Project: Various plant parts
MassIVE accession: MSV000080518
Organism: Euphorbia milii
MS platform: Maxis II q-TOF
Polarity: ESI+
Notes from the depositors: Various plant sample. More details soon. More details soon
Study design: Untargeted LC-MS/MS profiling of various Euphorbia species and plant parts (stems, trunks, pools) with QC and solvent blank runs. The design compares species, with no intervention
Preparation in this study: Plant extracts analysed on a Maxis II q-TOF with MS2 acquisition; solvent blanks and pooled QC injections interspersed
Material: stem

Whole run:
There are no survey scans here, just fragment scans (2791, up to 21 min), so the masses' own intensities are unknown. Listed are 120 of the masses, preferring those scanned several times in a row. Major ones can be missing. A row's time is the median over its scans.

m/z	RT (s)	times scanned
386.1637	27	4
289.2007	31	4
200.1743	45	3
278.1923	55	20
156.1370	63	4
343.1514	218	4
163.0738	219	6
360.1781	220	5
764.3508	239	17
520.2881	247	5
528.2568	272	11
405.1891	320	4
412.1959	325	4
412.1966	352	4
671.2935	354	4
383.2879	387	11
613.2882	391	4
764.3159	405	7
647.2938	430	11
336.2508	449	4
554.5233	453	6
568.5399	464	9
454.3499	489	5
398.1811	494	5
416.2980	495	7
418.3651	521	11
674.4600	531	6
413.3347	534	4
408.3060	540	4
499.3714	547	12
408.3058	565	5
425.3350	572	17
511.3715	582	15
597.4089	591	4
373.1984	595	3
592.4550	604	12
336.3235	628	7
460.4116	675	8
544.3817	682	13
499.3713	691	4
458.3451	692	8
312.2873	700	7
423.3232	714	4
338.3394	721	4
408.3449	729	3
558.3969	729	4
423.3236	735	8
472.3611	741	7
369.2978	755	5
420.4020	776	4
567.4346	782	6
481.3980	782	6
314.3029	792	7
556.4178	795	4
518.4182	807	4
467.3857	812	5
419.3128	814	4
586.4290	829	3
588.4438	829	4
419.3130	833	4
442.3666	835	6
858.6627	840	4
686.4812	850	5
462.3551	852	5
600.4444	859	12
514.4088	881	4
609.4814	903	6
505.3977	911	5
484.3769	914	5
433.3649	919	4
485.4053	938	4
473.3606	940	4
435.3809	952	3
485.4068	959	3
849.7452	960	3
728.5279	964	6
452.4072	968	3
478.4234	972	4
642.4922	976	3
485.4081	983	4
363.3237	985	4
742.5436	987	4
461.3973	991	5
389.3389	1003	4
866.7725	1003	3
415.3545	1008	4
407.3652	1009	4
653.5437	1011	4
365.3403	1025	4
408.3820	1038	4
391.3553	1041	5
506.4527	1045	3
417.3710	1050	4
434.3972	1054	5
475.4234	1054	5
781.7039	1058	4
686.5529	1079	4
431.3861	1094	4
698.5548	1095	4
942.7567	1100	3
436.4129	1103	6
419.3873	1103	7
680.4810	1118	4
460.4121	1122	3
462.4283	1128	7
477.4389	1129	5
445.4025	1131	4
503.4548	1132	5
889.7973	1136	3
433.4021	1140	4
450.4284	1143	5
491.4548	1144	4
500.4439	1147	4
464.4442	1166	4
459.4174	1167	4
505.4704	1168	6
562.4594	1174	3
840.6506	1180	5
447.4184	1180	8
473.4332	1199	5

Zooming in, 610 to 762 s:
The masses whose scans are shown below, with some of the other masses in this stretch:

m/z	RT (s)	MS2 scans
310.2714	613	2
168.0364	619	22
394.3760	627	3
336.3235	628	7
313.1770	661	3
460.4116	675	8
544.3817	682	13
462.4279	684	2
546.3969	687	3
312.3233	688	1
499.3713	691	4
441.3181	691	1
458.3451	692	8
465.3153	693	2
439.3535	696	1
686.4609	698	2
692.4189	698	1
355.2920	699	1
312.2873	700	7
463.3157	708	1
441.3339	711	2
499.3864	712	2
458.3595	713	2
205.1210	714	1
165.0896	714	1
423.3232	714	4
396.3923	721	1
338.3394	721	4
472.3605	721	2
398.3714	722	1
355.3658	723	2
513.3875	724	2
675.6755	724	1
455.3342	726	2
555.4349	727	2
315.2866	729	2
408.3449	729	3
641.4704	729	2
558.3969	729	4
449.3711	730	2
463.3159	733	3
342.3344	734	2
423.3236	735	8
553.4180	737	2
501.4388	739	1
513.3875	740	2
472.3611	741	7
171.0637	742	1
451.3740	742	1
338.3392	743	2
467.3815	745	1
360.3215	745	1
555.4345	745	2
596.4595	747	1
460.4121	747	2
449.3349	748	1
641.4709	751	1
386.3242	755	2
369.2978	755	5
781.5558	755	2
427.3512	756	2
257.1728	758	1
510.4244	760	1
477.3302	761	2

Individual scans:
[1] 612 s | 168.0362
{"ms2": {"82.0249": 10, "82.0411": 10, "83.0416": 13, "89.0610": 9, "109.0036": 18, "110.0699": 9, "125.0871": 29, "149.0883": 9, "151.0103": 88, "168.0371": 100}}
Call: Tentative composition C4H7N3NaO3+.
Ranked candidates for C4H7N3O3 [M+Na]+: N-(carbamoylcarbamoyl)acetamide, CC(=O)NC(=O)NC(N)=O (0.50); not listed (0.50)
Peak formulas, by exact mass: 168.0371 C4H7N3NaO3+ precursor; 151.0103 C4H4N2NaO3+ loss of NH3; 109.0036 C4HN2O2+; 82.0411 C3H4N3+ loss of CH3NaO3; 82.0249 C2H5NNaO+ loss of C2H2N2O2

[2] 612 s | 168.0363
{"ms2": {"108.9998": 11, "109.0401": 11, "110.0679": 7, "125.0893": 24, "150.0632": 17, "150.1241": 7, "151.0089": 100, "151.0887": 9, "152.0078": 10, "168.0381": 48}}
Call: Mass differences fit NH3 to 151.0089. Formula: undetermined. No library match.

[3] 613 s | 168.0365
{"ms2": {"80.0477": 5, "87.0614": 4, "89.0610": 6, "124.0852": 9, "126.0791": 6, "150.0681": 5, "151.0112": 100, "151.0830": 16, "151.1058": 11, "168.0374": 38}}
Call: Formula candidates: C4H7N3NaO3+ 0.08. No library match.

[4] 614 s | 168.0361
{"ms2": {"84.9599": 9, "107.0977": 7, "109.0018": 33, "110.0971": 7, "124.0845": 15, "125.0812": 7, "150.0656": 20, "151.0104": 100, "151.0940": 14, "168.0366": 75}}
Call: Mass differences fit NH3 to 151.0104. Formula: undetermined. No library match.

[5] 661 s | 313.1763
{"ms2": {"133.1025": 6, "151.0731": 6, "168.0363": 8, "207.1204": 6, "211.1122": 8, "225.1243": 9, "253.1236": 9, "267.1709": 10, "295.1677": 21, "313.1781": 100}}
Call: Tentative composition C20H25O3+. This scan alone may not settle the call.

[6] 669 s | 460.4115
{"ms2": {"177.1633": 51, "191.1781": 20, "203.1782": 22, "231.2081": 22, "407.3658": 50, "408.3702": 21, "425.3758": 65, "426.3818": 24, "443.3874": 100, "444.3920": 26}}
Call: The ion is C30H54NO2+.
Peak formulas, by exact mass: 443.3874 C30H51O2+ loss of NH3; 425.3758 C30H49O+ loss of H2O + NH3; 407.3658 C30H47+ loss of 2 H2O + NH3; 231.2081 C17H27+; 203.1782 C15H23+; 191.1781 C14H23+; 177.1633 C13H21+

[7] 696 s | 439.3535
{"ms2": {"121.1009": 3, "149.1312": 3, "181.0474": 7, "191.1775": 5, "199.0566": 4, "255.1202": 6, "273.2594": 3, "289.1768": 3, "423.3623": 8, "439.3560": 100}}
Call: Tentative composition C30H47O2+.

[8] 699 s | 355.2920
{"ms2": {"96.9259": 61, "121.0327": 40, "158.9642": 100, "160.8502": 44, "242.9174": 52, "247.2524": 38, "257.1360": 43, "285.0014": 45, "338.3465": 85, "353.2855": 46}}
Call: Formula: undetermined. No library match.

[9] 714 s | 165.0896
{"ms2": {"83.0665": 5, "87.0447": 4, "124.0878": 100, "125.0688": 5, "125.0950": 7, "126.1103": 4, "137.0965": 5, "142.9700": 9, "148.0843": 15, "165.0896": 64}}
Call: Tentative composition C10H13O2+. Possibly formed in the source.
Peak formulas, by exact mass: 165.0896 C10H13O2+ precursor; 137.0965 C9H13O+ loss of CO

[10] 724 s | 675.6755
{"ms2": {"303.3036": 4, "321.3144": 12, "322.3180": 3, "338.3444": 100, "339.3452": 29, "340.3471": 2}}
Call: The ion is C44H87N2O2+. Class: Fatty Acyls.
Peak formulas, by exact mass: 338.3444 C22H44NO+; 321.3144 C22H41O+

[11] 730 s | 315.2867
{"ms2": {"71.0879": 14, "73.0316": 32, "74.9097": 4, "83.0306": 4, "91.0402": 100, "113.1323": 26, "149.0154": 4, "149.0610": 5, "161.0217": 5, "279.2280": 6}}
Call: Ion C19H39O3+, likely [M+H]+ of C19H38O3; structure open. Class: Fatty Acyls.
Ranked candidates for C19H38O3 [M+H]+: 2-ethylhexyl 3-(2-ethylhexoxy)propanoate, CCCCC(CC)COCCC(=O)OCC(CC)CCCC (0.10); not listed (0.90)
Peak formulas, by exact mass: 113.1323 C8H17+; 91.0402 C3H7O3+

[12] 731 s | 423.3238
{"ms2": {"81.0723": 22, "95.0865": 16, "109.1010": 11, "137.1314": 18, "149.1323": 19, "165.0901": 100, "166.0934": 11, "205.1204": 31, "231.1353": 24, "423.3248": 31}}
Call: The ion is C29H43O2+. Class: Prenol lipids.
Peak formulas, by exact mass: 423.3248 C29H43O2+ precursor; 231.1353 C15H19O2+; 205.1204 C13H17O2+; 165.0901 C10H13O2+; 149.1323 C11H17+; 137.1314 C10H17+; 109.1010 C8H13+; 95.0865 C7H11+

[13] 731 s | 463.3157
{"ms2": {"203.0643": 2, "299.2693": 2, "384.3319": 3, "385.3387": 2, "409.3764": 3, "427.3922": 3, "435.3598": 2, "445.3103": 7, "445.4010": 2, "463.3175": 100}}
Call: Tentative composition C29H44NaO3+. This ion alone may not settle the call.

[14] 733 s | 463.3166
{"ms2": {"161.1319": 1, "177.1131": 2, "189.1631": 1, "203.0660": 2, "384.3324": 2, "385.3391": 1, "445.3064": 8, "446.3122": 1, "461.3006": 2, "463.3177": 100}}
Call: The ion is C29H44NaO3+. Class: Prenol lipids. This ion alone may not settle the call.
Peak formulas, by exact mass: 463.3177 C29H44NaO3+ precursor; 445.3064 C29H42NaO2+ loss of H2O; 203.0660 C10H12NaO3+; 161.1319 C12H17+

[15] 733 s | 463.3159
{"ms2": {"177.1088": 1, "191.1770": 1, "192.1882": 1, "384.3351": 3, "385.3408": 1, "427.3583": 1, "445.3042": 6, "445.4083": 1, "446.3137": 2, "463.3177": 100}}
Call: The ion is C29H44NaO3+. Class: Prenol lipids. This ion alone may not settle the call.
Peak formulas, by exact mass: 463.3177 C29H44NaO3+ precursor; 445.3042 C29H42NaO2+ loss of H2O

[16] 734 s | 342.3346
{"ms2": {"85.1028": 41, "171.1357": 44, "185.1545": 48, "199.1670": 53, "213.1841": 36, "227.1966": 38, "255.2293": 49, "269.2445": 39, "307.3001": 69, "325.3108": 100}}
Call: The ion is C21H44NO2+.
Ranked candidates for C21H40O2 [M+NH4]+: 10-[(1R,2S)-2-octylcyclopropyl]decanoic acid, CCCCCCCCC1CC1CCCCCCCCCC(=O)O (0.10); not listed (0.90)
Peak formulas, by exact mass: 325.3108 C21H41O2+ loss of NH3; 307.3001 C21H39O+ loss of H2O + NH3; 269.2445 C17H33O2+ loss of C4H11N; 255.2293 C16H31O2+ loss of C5H13N; 213.1841 C13H25O2+; 199.1670 C12H23O2+; 185.1545 C11H21O2+; 171.1357 C10H19O2+; 85.1028 C6H13+

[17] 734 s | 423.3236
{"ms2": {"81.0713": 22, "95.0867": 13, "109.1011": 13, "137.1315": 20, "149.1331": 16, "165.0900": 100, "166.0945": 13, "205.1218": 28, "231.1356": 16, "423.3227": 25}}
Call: The ion is C29H43O2+. Class: Prenol lipids.
Peak formulas, by exact mass: 423.3227 C29H43O2+ precursor; 231.1356 C15H19O2+; 205.1218 C13H17O2+; 165.0900 C10H13O2+; 149.1331 C11H17+; 137.1315 C10H17+; 109.1011 C8H13+; 95.0867 C7H11+; 81.0713 C6H9+

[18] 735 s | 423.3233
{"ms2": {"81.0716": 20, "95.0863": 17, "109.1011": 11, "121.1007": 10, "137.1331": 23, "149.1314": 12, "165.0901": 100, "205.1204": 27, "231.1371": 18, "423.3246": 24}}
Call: The ion is C29H43O2+. Class: Prenol lipids.
Peak formulas, by exact mass: 423.3246 C29H43O2+ precursor; 231.1371 C15H19O2+; 205.1204 C13H17O2+; 165.0901 C10H13O2+; 149.1314 C11H17+; 137.1331 C10H17+; 121.1007 C9H13+; 109.1011 C8H13+; 95.0863 C7H11+

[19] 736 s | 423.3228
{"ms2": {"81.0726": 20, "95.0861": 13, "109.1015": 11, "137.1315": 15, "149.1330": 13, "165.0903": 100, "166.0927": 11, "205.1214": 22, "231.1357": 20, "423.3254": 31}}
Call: The ion is C29H43O2+. Class: Prenol lipids.
Peak formulas, by exact mass: 423.3254 C29H43O2+ precursor; 231.1357 C15H19O2+; 205.1214 C13H17O2+; 165.0903 C10H13O2+; 149.1330 C11H17+; 137.1315 C10H17+; 109.1015 C8H13+; 95.0861 C7H11+

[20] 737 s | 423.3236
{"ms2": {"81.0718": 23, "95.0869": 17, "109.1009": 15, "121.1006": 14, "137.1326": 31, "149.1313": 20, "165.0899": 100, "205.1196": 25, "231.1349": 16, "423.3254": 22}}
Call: The ion is C29H43O2+. Class: Prenol lipids.
Ranked candidates: Vatiquinone, CC(C)=CCCC(C)=CCCC(C)=CCCC(C)(O)CCC1=C(C)C(=O)C(C)=C(C)C1=O as [M+H-H2O]+ (0.22); CC(C)=CCCC(C)=CC=CC(C)=CCCC1(C)CCc2c(C)c(O)c(C)c(C)c2O1 as [M+H]+ (0.14); not listed (0.64)
Peak formulas, by exact mass: 423.3254 C29H43O2+ precursor; 231.1349 C15H19O2+; 205.1196 C13H17O2+; 165.0899 C10H13O2+; 149.1313 C11H17+; 137.1326 C10H17+; 121.1006 C9H13+; 109.1009 C8H13+; 95.0869 C7H11+

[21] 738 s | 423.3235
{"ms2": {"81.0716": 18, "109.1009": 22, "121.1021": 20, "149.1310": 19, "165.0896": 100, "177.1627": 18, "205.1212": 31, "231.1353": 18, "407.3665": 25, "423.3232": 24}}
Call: The ion is C29H43O2+. Class: Prenol lipids.
Peak formulas, by exact mass: 423.3232 C29H43O2+ precursor; 231.1353 C15H19O2+; 205.1212 C13H17O2+; 177.1627 C13H21+; 165.0896 C10H13O2+; 149.1310 C11H17+; 121.1021 C9H13+; 109.1009 C8H13+

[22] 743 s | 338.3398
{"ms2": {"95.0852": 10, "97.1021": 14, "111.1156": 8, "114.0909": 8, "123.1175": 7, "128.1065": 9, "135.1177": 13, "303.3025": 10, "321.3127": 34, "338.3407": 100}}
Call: Ion C22H44NO+, likely [M+H]+ of C22H43NO; structure open. Class: Fatty Acyls.
Peak formulas, by exact mass: 338.3407 C22H44NO+ precursor; 321.3127 C22H41O+ loss of NH3; 303.3025 C22H39+ loss of H2O + NH3; 135.1177 C10H15+; 128.1065 C7H14NO+; 123.1175 C9H15+; 114.0909 C6H12NO+; 111.1156 C8H15+; 97.1021 C7H13+; 95.0852 C7H11+

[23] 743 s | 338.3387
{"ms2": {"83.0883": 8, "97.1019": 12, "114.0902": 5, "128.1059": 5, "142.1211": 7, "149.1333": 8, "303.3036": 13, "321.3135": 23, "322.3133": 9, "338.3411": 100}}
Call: Ion C22H44NO+, likely [M+H]+ of C22H43NO; structure open. Class: Fatty Acyls.
Peak formulas, by exact mass: 338.3411 C22H44NO+ precursor; 322.3133 C21H40NO+ loss of CH4; 321.3135 C22H41O+ loss of NH3; 303.3036 C22H39+ loss of H2O + NH3; 149.1333 C11H17+; 142.1211 C8H16NO+; 128.1059 C7H14NO+; 114.0902 C6H12NO+; 97.1019 C7H13+

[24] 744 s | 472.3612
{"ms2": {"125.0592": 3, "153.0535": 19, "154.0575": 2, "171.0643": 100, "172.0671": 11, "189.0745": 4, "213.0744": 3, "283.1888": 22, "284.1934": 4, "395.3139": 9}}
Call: Tentative composition C26H50NO6+.
Peak formulas, by exact mass: 395.3139 C24H43O4+ loss of C2H7NO2; 283.1888 C16H27O4+; 189.0745 C8H13O5+; 171.0643 C8H11O4+; 153.0535 C8H9O3+

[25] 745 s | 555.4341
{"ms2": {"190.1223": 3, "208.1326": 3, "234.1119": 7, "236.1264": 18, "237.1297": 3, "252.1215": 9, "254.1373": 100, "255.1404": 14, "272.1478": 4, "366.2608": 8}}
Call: Tentative composition C36H59O4+. This scan alone may not settle the call. Much of the strong signal is not assigned to this ion.

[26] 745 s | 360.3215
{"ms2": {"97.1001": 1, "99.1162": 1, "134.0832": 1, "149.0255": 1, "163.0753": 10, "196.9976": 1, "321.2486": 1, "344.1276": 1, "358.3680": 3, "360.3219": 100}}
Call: Comes out with scan 22, and together they fit one molecule, C22H43NO, as [M+H]+ there and [M+Na]+ here. The ion is then C22H43NNaO+.

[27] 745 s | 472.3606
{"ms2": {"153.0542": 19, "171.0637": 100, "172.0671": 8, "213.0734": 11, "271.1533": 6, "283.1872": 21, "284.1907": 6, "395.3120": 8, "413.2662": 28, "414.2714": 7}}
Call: Tentative composition C26H50NO6+.
Peak formulas, by exact mass: 395.3120 C24H43O4+ loss of C2H7NO2; 283.1872 C16H27O4+; 271.1533 C14H23O5+; 213.0734 C10H13O5+; 171.0637 C8H11O4+; 153.0542 C8H9O3+

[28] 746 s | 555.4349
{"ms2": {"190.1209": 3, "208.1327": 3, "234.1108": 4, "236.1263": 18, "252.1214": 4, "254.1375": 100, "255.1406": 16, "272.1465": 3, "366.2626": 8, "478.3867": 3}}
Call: Tentative composition C36H59O4+. This scan alone may not settle the call. Much of the strong signal is not assigned to this ion.

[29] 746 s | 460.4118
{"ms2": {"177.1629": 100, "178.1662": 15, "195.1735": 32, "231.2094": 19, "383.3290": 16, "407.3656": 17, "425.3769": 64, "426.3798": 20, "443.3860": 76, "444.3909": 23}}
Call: Ion C30H54NO2+, likely [M+NH4]+ of C30H50O2; structure open.
Peak formulas, by exact mass: 443.3860 C30H51O2+ loss of NH3; 425.3769 C30H49O+ loss of H2O + NH3; 407.3656 C30H47+ loss of 2 H2O + NH3; 383.3290 C27H43O+; 231.2094 C17H27+; 195.1735 C13H23O+; 177.1629 C13H21+

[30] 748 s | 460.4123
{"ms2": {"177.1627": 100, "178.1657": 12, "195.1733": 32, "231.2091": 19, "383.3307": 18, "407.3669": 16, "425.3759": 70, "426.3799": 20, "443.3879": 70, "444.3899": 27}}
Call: Ion C30H54NO2+, likely [M+NH4]+ of C30H50O2; structure open.
Peak formulas, by exact mass: 443.3879 C30H51O2+ loss of NH3; 425.3759 C30H49O+ loss of H2O + NH3; 407.3669 C30H47+ loss of 2 H2O + NH3; 383.3307 C27H43O+; 231.2091 C17H27+; 195.1733 C13H23O+; 177.1627 C13H21+

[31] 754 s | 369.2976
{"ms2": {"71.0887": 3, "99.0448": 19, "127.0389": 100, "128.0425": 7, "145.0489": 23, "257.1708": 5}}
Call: Ion C22H41O4+, likely [M+H]+ of C22H40O4; structure open. Class: Fatty Acyls.
Peak formulas, by exact mass: 145.0489 C6H9O4+; 127.0389 C6H7O3+; 99.0448 C5H7O2+

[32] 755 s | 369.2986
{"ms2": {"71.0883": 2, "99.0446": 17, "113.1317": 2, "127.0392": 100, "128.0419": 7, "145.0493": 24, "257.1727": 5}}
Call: Ion C22H41O4+, likely [M+H]+ of C22H40O4; structure open. Class: Fatty Acyls.
Peak formulas, by exact mass: 257.1727 C14H25O4+; 145.0493 C6H9O4+; 127.0392 C6H7O3+; 99.0446 C5H7O2+

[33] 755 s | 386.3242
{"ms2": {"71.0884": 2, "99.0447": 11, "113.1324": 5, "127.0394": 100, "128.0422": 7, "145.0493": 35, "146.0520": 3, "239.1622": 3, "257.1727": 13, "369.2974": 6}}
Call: Appears at about the same time as scan 31, and the two masses fit one molecule, C22H40O4, as [M+H]+ there and [M+NH4]+ here. The ion is then C22H44NO4+.
Peak formulas, by exact mass: 369.2974 C22H41O4+ loss of NH3; 257.1727 C14H25O4+; 145.0493 C6H9O4+; 127.0394 C6H7O3+; 113.1324 C8H17+; 99.0447 C5H7O2+

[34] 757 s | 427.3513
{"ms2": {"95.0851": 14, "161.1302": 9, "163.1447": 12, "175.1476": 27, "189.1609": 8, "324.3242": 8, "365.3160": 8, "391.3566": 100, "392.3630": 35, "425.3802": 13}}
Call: Tentative composition C29H47O2+. This scan alone may not settle the call.

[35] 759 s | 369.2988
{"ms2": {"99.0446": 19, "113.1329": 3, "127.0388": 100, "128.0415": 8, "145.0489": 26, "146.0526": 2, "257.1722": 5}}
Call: Ion C22H41O4+, likely [M+H]+ of C22H40O4; structure open. Class: Fatty Acyls.
Peak formulas, by exact mass: 257.1722 C14H25O4+; 145.0489 C6H9O4+; 127.0388 C6H7O3+; 99.0446 C5H7O2+

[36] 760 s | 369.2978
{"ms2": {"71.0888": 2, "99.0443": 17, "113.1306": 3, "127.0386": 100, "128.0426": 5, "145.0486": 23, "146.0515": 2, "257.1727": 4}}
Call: Ion C22H41O4+, likely [M+H]+ of C22H40O4; structure open. Class: Fatty Acyls.
Peak formulas, by exact mass: 257.1727 C14H25O4+; 145.0486 C6H9O4+; 127.0386 C6H7O3+; 99.0443 C5H7O2+

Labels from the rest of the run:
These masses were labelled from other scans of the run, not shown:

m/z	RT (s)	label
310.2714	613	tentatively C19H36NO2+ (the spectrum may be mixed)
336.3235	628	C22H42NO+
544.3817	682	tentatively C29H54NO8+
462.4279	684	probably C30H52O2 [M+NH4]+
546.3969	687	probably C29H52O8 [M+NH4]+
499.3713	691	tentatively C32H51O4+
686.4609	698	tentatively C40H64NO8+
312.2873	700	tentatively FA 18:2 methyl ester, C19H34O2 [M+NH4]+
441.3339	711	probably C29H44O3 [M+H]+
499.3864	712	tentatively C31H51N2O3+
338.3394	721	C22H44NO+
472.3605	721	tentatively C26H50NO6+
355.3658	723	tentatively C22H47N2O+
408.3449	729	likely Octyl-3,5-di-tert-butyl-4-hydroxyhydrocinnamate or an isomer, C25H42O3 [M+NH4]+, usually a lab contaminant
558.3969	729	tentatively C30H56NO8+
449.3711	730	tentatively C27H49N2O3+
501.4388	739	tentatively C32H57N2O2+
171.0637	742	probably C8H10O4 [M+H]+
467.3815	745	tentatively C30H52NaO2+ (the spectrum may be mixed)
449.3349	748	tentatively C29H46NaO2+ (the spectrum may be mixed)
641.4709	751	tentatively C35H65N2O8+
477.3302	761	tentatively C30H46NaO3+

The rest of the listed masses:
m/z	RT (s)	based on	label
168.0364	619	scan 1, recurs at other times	tentatively C4H7N3NaO3+ (perhaps background, or a peak's tail)
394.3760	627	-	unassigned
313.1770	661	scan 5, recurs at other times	tentatively C20H25O3+ (perhaps background, or a peak's tail)
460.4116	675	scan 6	C30H54NO2+
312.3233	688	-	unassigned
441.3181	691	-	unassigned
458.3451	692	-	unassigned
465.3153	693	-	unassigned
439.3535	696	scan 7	tentatively C30H47O2+
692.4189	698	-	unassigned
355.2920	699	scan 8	unassigned
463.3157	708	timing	probably [M+Na]+ of the molecule that gives 441.3339 (C29H44O3)
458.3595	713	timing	probably [M+NH4]+ of the molecule that gives 441.3339 (C29H44O3)
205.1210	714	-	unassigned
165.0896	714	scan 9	tentatively C10H13O2+
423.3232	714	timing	probably [M+H-H2O]+ of the molecule that gives 441.3339 (C29H44O3)
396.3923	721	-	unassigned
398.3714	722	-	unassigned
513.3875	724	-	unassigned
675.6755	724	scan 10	C44H87N2O2+
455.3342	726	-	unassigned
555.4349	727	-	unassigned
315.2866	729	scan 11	probably C19H38O3 [M+H]+
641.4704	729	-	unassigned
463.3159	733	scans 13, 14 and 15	tentatively C29H44NaO3+
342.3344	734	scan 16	C21H44NO2+
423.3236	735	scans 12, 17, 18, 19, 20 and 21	C29H43O2+
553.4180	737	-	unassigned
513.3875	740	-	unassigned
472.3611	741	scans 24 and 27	tentatively C26H50NO6+
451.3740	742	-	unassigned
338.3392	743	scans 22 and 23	probably C22H43NO [M+H]+
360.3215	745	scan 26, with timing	probably [M+Na]+ of the molecule that gives 338.3392 (C22H43NO)
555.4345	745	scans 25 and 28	tentatively C36H59O4+ (the spectrum may be mixed)
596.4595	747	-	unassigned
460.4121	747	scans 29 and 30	probably C30H50O2 [M+NH4]+
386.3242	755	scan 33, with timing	probably [M+NH4]+ of the molecule that gives 369.2978 (C22H40O4)
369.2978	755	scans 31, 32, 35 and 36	probably C22H40O4 [M+H]+
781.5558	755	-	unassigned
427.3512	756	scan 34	tentatively C29H47O2+
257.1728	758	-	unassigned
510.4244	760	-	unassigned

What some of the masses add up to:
- At 711 s, 4 masses probably come from one molecule, C29H44O3: 441.3339 [M+H]+, 463.3157 [M+Na]+, 458.3595 [M+NH4]+ and 423.3232 [M+H-H2O]+.
- At 743 s, 2 masses probably come from one molecule, C22H43NO: 338.3392 [M+H]+ and 360.3215 [M+Na]+.
- At 755 s, 2 masses probably come from one molecule, C22H40O4: 369.2978 [M+H]+ and 386.3242 [M+NH4]+.